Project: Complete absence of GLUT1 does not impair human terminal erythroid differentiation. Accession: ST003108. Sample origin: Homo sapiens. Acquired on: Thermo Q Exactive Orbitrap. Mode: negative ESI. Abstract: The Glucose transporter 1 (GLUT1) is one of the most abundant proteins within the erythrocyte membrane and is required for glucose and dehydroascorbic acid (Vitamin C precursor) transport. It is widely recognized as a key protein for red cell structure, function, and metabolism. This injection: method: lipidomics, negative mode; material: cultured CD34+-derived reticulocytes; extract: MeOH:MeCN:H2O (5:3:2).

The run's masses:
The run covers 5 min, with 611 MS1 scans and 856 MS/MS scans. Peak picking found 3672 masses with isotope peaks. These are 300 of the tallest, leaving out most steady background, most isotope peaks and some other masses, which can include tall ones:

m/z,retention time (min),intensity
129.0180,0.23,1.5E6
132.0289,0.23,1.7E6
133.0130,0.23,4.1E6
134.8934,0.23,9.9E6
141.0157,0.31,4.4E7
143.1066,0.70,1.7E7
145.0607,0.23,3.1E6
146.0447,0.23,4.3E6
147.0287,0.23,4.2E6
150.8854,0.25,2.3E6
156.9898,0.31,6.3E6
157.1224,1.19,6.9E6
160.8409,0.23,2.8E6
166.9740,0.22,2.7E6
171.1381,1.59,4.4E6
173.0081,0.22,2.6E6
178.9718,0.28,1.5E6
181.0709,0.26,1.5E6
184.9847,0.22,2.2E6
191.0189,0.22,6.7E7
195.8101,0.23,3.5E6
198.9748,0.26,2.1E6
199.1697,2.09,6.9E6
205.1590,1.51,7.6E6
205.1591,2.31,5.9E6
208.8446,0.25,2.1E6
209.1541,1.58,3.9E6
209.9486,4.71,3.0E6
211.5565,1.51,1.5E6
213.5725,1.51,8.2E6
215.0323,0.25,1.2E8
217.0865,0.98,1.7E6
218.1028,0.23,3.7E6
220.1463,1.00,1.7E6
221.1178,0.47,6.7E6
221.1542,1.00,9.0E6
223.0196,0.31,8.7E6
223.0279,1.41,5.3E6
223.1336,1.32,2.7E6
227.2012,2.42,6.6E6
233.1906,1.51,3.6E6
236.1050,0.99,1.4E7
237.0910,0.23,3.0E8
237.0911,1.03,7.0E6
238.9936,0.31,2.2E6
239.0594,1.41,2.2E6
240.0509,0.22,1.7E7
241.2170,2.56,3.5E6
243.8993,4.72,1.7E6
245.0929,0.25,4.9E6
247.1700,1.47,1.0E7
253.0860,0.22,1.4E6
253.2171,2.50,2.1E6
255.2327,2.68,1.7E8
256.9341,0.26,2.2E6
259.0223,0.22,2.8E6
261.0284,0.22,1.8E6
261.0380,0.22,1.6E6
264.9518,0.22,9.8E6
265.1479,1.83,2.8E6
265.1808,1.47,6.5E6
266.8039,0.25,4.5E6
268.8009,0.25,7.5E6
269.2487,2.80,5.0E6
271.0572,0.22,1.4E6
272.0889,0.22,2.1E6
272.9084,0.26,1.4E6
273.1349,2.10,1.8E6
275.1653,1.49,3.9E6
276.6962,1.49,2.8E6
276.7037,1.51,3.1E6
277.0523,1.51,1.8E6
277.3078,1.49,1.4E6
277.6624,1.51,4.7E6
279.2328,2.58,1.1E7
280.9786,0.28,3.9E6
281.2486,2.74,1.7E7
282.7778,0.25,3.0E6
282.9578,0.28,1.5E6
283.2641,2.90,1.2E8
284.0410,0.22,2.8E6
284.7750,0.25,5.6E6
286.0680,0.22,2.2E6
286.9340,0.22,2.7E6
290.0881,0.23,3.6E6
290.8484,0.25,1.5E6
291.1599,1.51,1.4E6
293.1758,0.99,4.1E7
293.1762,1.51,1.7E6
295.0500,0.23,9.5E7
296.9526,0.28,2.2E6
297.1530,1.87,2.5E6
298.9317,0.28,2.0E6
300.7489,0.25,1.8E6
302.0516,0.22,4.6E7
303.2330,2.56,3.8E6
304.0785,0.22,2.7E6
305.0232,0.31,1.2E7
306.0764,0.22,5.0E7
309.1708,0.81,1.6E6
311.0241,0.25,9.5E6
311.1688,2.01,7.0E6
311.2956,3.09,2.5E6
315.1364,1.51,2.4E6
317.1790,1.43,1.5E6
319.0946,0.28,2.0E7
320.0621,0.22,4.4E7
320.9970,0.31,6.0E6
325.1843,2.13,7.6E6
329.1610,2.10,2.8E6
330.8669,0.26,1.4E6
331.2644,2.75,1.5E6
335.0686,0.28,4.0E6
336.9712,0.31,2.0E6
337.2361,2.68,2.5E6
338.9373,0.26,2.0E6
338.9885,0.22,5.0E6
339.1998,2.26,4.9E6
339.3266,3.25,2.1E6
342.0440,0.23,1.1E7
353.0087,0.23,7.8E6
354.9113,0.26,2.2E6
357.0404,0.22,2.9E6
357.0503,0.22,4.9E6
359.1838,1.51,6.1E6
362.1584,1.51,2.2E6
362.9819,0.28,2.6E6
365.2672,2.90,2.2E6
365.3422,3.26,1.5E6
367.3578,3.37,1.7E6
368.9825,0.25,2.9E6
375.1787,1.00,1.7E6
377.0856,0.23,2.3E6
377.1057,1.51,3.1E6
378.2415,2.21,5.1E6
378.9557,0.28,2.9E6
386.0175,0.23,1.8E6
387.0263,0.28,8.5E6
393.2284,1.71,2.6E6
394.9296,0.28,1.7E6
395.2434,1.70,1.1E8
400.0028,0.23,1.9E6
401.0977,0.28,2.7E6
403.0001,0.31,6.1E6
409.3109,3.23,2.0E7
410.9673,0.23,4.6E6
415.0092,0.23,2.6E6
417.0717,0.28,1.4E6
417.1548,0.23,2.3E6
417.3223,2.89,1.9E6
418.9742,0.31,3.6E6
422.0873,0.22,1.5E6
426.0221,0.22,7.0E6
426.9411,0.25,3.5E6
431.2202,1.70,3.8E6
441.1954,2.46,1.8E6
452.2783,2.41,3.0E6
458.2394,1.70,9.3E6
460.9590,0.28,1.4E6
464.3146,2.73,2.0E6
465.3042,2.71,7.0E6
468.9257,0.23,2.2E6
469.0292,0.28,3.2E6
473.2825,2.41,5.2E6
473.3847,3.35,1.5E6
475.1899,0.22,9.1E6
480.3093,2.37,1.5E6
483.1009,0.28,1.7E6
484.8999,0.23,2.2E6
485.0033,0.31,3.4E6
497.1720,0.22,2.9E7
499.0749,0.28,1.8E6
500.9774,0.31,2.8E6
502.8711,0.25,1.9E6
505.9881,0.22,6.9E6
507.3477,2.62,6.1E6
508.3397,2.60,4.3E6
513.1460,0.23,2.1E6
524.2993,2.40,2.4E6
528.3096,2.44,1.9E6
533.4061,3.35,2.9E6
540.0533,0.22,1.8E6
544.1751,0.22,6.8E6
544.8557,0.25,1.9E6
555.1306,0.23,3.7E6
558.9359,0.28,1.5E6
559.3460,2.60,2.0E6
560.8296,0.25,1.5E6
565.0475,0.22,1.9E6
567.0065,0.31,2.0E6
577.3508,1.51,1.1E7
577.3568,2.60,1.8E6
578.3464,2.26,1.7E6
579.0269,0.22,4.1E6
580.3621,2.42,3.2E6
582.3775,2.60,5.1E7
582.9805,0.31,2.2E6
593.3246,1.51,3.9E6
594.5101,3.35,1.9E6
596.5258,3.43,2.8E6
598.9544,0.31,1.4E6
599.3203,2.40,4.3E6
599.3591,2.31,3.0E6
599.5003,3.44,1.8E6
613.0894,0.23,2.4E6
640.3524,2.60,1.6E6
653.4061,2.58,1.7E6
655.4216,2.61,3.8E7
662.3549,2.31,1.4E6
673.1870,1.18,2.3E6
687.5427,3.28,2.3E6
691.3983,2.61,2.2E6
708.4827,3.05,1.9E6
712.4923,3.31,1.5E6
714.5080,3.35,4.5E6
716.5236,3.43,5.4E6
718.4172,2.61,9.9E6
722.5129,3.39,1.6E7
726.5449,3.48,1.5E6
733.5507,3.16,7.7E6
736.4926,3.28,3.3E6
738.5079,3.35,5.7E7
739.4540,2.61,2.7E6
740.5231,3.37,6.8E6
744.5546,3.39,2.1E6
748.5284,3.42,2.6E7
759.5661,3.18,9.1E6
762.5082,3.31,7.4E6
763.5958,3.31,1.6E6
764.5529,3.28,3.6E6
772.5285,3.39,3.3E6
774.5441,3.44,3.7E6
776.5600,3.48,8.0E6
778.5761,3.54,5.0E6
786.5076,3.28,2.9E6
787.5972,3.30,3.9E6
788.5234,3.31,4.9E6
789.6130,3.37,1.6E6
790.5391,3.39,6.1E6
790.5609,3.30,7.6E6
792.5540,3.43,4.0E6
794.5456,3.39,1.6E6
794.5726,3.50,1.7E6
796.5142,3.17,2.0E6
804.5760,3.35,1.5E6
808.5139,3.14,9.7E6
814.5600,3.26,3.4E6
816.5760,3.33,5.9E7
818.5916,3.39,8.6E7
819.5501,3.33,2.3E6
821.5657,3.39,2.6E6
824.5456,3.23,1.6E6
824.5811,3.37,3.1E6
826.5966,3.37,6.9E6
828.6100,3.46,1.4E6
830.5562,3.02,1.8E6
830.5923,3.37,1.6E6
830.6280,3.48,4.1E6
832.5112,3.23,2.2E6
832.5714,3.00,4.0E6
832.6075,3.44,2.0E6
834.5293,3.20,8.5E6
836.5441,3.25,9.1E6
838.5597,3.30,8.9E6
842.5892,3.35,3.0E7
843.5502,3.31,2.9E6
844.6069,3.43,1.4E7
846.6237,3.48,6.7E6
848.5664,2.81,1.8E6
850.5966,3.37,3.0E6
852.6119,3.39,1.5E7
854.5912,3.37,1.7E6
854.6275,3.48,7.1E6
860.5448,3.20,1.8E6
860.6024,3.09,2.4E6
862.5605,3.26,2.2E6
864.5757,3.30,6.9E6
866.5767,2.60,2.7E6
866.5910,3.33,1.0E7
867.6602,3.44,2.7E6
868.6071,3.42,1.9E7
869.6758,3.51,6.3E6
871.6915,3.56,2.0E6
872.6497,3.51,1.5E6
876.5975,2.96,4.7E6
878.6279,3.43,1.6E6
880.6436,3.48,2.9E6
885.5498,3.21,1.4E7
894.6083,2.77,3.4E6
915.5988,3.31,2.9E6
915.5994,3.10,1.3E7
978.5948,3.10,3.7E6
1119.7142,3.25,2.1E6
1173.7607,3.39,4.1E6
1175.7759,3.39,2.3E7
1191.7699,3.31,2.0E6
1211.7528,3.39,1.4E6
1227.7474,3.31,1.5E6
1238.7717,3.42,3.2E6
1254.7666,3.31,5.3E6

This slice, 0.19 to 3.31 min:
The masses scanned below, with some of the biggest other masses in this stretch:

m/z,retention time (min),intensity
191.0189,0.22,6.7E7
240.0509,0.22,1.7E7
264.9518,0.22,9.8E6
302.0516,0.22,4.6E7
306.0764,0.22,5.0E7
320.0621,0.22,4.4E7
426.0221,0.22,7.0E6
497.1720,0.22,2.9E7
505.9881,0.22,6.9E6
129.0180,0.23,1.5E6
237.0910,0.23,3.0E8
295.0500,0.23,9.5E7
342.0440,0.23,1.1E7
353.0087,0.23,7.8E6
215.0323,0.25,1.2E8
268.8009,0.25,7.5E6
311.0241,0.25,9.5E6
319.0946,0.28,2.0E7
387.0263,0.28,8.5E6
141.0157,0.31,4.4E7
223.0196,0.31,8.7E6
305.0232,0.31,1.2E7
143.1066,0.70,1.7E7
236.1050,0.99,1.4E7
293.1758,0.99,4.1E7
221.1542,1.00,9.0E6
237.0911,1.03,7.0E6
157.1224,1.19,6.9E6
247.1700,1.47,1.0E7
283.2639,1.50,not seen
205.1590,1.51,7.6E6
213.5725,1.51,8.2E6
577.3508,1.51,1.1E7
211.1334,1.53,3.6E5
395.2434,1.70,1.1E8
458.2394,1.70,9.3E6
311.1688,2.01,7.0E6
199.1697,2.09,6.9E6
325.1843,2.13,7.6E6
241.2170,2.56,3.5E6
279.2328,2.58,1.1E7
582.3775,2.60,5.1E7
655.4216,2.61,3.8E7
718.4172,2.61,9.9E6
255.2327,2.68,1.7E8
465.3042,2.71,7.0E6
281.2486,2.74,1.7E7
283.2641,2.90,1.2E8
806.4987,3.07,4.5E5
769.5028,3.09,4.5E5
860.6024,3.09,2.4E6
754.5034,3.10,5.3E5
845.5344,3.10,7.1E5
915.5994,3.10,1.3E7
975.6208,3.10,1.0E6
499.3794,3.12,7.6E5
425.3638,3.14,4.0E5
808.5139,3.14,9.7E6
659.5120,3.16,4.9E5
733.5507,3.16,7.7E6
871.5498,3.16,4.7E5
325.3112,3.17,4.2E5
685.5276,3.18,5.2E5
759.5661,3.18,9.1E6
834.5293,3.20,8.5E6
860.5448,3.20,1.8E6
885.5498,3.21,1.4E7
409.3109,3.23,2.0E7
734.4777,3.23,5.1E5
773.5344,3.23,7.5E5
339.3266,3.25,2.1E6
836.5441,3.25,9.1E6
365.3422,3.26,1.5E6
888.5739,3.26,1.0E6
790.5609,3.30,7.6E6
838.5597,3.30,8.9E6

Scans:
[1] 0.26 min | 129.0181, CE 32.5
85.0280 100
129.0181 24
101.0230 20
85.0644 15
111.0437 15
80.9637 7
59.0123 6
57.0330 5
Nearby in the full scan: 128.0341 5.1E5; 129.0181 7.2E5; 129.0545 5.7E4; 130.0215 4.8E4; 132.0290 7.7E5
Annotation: C5H5O4-; most likely C5H6O4 as [M-H]-. No structure assigned.

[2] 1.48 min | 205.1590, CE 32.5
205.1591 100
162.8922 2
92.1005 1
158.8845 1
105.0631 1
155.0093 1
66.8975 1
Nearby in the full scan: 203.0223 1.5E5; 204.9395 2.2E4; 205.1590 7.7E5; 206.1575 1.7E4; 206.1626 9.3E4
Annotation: Ion formula probably C14H21O-. May be an in-source fragment.

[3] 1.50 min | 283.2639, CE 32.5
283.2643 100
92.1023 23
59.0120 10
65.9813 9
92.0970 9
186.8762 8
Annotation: Ion formula probably C18H35O2-.

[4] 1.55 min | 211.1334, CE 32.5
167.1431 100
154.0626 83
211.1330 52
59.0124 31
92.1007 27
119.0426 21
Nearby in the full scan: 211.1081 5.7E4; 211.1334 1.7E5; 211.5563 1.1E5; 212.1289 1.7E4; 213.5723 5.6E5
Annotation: C12H19O3-; most likely C12H20O3 as [M-H]-. No structure assigned. A better scan would help confirm this. (p = 0.92) The spectrum may be mixed.
Peak assignments: 154.0626 = C8H10O3-•; 167.1431 = C11H19O- loss of CO2; 211.1330 = precursor
Candidates for C12H20O3 [M-H]-, with the chance of each: 2-tert-butyl-5,5-dimethyl-4-oxohex-2-enoic acid, CC(C)(C)C(=O)C=C(C(=O)O)C(C)(C)C (0.05); 3,3-bis(2-methylpropyl)oxolane-2,5-dione, CC(C)CC1(CC(C)C)CC(=O)OC1=O (0.05); 3,5-ditert-butyl-5-hydroxyfuran-2-one, CC(C)(C)C1=CC(O)(C(C)(C)C)OC1=O (0.05); 3,4-ditert-butyloxolane-2,5-dione, CC(C)(C)C1C(=O)OC(=O)C1C(C)(C)C (0.03); something else (0.82)

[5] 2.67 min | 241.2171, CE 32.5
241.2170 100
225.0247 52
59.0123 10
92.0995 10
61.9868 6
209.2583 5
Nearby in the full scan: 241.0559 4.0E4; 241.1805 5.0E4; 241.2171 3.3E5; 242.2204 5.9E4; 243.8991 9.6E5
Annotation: Ion formula probably C15H29O2-. A better scan would help confirm this.

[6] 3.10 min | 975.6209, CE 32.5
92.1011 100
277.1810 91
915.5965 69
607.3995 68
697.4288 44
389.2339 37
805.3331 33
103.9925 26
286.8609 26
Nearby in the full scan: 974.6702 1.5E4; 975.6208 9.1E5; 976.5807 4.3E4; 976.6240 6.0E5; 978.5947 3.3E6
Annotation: Ion formula probably C58H87O12-. Another ion of the same compound would help confirm this.

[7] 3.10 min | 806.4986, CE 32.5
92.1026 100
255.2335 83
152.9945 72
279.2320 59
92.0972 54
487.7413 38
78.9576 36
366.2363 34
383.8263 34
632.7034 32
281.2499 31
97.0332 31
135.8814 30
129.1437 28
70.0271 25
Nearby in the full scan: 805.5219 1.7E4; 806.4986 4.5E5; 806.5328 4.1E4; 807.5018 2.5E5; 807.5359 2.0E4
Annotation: Composition C44H73NO10P-; not identified further. A better scan would help confirm this. Some main peaks are unassigned, so the spectrum may be mixed.

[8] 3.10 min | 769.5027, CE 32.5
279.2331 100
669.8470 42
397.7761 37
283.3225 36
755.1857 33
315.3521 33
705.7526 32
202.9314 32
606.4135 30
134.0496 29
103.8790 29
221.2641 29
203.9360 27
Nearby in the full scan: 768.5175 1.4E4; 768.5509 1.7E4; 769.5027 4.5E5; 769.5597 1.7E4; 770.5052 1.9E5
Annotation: Ion formula probably C42H74O10P-. Some main peaks are unassigned, so the spectrum may be mixed.

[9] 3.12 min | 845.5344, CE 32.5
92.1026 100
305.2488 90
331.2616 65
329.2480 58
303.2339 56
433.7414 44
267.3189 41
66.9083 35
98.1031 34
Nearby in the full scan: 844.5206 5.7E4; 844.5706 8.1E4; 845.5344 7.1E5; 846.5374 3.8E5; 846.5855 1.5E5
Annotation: Ion formula probably C48H78O10P-.

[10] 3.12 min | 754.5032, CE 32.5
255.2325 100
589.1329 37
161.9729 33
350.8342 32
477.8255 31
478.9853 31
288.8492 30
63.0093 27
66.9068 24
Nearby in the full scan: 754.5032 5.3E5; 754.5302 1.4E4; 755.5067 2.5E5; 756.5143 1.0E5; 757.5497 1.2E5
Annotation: Ion formula probably C41H73NO9P-. A better scan would help confirm this. Some main peaks are unassigned, so the spectrum may be mixed.

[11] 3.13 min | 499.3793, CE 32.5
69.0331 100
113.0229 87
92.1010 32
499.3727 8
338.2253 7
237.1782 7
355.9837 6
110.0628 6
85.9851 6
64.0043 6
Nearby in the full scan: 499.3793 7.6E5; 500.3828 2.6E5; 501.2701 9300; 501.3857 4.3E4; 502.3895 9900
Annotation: Composition C32H51O4-; not identified further. Some main peaks are unassigned, so the spectrum may be mixed.

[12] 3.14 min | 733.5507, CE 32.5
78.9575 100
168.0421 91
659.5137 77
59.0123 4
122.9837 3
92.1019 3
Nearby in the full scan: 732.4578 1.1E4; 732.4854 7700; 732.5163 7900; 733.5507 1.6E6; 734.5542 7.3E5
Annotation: Composition C39H78N2O8P-; not identified further.

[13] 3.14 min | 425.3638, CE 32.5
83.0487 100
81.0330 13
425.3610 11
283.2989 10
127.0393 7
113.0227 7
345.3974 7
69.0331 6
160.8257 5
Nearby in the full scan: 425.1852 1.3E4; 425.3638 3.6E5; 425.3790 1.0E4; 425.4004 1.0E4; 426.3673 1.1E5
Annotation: C26H49O4-; most likely C26H50O4 as [M-H]-. No structure assigned. Some main peaks are unassigned, so the spectrum may be mixed.

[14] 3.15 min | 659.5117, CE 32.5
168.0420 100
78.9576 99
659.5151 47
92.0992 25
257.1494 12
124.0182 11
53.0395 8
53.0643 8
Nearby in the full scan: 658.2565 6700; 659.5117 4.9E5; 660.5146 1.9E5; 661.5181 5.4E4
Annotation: Probably SM 31:1;O2, C36H73N2O6P, as [M-H]-.

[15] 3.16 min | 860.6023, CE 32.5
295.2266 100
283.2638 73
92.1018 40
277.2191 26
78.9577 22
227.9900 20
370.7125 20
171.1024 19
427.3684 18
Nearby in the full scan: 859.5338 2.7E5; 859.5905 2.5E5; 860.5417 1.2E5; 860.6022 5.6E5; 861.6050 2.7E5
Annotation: A weak lead: PC 36:2;O, C44H84NO9P, [M+CH3COO]-. A better scan would help confirm this. (p = 0.65).
Peak assignments: 171.1024 = C9H15O3-; 227.9900 = C4H7NO8P-; 283.2638 = C18H35O2-; 295.2266 = C18H31O3-

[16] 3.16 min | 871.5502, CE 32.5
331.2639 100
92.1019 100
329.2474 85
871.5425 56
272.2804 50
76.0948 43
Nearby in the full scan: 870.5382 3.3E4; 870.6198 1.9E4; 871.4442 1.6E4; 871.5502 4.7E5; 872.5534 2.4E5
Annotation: Ion formula probably C50H80O10P-.

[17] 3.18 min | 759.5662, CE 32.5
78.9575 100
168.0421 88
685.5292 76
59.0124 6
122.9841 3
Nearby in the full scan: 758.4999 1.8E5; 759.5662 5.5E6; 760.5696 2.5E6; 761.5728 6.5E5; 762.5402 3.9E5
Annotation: Composition C41H80N2O8P-; not identified further.

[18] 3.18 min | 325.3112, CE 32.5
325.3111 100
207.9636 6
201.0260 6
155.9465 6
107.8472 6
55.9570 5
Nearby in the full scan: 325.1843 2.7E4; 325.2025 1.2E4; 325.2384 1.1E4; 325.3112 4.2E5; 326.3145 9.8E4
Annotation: Ion formula probably C21H41O2-.

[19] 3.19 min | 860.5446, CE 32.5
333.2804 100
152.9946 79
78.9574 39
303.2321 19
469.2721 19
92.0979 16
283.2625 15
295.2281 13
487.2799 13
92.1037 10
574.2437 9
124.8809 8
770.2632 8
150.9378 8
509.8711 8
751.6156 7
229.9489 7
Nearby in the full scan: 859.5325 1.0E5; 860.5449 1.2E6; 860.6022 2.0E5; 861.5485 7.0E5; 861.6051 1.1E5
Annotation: Composition C48H79NO10P-; not identified further.

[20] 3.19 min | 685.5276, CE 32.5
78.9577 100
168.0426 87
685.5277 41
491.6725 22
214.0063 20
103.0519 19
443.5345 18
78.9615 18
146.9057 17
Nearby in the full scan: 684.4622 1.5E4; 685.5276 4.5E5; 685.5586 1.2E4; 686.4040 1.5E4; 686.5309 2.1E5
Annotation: Reads as inorganic or metal-containing ion. (p = 0.65)

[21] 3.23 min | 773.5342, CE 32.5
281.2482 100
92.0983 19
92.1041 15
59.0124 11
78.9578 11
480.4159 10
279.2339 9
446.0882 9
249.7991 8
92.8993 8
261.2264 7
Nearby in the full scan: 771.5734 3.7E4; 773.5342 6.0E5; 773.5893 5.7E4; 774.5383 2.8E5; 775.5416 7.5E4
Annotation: C42H78O10P-; most likely C42H79O10P as [M-H]-. No structure assigned. A better scan would help confirm this. (p = 0.72).
Peak assignments: 78.9578 = O3P-; 281.2482 = C18H33O2-

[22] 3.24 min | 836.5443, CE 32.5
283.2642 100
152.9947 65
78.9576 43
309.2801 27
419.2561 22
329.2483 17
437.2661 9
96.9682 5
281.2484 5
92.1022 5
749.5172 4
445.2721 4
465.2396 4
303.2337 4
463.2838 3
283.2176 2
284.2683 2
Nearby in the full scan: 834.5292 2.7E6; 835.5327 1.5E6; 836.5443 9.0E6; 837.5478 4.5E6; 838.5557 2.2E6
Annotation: Composition C46H79NO10P-; not identified further.

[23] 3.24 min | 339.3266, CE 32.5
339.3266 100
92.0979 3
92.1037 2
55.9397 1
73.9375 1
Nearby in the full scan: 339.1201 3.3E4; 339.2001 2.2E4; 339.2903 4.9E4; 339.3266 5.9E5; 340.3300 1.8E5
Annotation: Ion formula probably C22H43O2-.

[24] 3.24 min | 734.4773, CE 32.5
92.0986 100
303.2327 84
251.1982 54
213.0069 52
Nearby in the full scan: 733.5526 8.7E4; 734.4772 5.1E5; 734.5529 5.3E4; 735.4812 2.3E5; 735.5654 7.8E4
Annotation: Ion formula probably C41H69NO8P-. A better scan would help confirm this. Some main peaks are unassigned, so the spectrum may be mixed.

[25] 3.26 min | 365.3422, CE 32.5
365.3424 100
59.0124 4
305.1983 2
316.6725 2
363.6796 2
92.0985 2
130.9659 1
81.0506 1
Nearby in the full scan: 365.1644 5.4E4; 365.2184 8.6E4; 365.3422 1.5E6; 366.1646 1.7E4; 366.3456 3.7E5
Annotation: Ion formula probably C24H45O2-. A better scan would help confirm this.

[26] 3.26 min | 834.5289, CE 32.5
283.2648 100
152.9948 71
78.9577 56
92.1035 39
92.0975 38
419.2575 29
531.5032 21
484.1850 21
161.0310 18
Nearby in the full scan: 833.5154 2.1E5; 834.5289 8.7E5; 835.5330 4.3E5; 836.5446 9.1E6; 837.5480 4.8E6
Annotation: Composition C46H77NO10P-; not identified further. A better scan would help confirm this.

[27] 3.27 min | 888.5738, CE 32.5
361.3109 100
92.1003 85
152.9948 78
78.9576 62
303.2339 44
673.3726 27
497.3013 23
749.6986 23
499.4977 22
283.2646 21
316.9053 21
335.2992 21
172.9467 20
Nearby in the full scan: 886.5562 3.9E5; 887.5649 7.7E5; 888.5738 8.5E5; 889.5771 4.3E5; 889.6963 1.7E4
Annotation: Ion formula probably C50H83NO10P-. A better scan would help confirm this.

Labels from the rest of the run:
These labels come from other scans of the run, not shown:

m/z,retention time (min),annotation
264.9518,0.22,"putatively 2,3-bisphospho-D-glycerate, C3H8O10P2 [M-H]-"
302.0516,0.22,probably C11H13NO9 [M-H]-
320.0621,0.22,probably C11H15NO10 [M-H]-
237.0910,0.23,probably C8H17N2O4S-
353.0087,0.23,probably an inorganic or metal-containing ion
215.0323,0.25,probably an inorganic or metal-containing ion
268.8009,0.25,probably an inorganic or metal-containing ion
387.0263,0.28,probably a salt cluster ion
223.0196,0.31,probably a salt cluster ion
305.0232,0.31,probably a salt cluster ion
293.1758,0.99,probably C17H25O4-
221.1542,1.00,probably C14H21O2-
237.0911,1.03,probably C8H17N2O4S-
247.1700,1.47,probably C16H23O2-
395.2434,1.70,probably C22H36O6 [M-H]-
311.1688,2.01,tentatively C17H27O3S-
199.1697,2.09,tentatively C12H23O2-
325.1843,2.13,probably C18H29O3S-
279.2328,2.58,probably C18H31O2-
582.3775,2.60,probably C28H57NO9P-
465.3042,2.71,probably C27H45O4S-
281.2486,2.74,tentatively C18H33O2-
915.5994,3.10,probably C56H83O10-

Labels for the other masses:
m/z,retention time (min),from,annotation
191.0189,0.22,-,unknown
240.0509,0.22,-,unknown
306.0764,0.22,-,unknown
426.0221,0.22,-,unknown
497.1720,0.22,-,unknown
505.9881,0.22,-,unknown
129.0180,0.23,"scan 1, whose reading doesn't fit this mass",unknown
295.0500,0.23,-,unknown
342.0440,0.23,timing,probably [M+Na-2H]- of the molecule that gives 320.0621 (C11H15NO10)
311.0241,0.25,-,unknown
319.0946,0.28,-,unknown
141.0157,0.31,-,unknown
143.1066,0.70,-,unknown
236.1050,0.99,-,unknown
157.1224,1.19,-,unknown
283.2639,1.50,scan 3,"tentatively C18H35O2- (not in the survey scan, so doubtful)"
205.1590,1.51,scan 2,tentatively C14H21O-
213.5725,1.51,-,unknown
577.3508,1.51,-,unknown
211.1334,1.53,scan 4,probably C12H20O3 [M-H]- (the spectrum may be mixed)
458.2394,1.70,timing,probably [M+NO3]- of the molecule that gives 395.2434 (C22H36O6)
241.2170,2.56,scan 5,tentatively C15H29O2-
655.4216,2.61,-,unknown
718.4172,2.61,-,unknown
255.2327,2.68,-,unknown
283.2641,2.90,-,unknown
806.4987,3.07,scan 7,probably C44H73NO10P- (the spectrum may be mixed)
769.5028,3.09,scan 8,tentatively C42H74O10P- (the spectrum may be mixed)
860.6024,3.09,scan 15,"tentatively PC 36:2;O, C44H84NO9P [M+CH3COO]-"
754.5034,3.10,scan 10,tentatively C41H73NO9P- (the spectrum may be mixed)
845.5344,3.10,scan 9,tentatively C48H78O10P-
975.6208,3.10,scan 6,tentatively C58H87O12-
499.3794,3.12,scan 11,probably C32H51O4- (the spectrum may be mixed)
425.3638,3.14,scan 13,probably C26H50O4 [M-H]- (the spectrum may be mixed)
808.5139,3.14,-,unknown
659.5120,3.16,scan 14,"likely SM 31:1;O2, C36H73N2O6P [M-H]-"
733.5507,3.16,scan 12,probably C39H78N2O8P-
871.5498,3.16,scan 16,tentatively C50H80O10P-
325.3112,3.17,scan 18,tentatively C21H41O2-
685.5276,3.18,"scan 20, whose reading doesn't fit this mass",unknown
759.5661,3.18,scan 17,probably C41H80N2O8P-
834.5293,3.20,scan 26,probably C46H77NO10P-
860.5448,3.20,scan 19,probably C48H79NO10P-
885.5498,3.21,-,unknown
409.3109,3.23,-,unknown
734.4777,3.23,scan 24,tentatively C41H69NO8P- (the spectrum may be mixed)
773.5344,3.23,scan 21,probably C42H79O10P [M-H]-
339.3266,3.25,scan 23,tentatively C22H43O2-
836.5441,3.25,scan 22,probably C46H79NO10P-
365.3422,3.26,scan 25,tentatively C24H45O2-
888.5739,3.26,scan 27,tentatively C50H83NO10P-
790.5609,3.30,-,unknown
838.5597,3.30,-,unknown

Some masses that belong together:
- At 0.22 min, 2 masses probably come from one molecule, C11H15NO10: 320.0621 [M-H]- and 342.0440 [M+Na-2H]-.
- At 1.70 min, 2 masses probably come from one molecule, C22H36O6: 395.2434 [M-H]- and 458.2394 [M+NO3]-.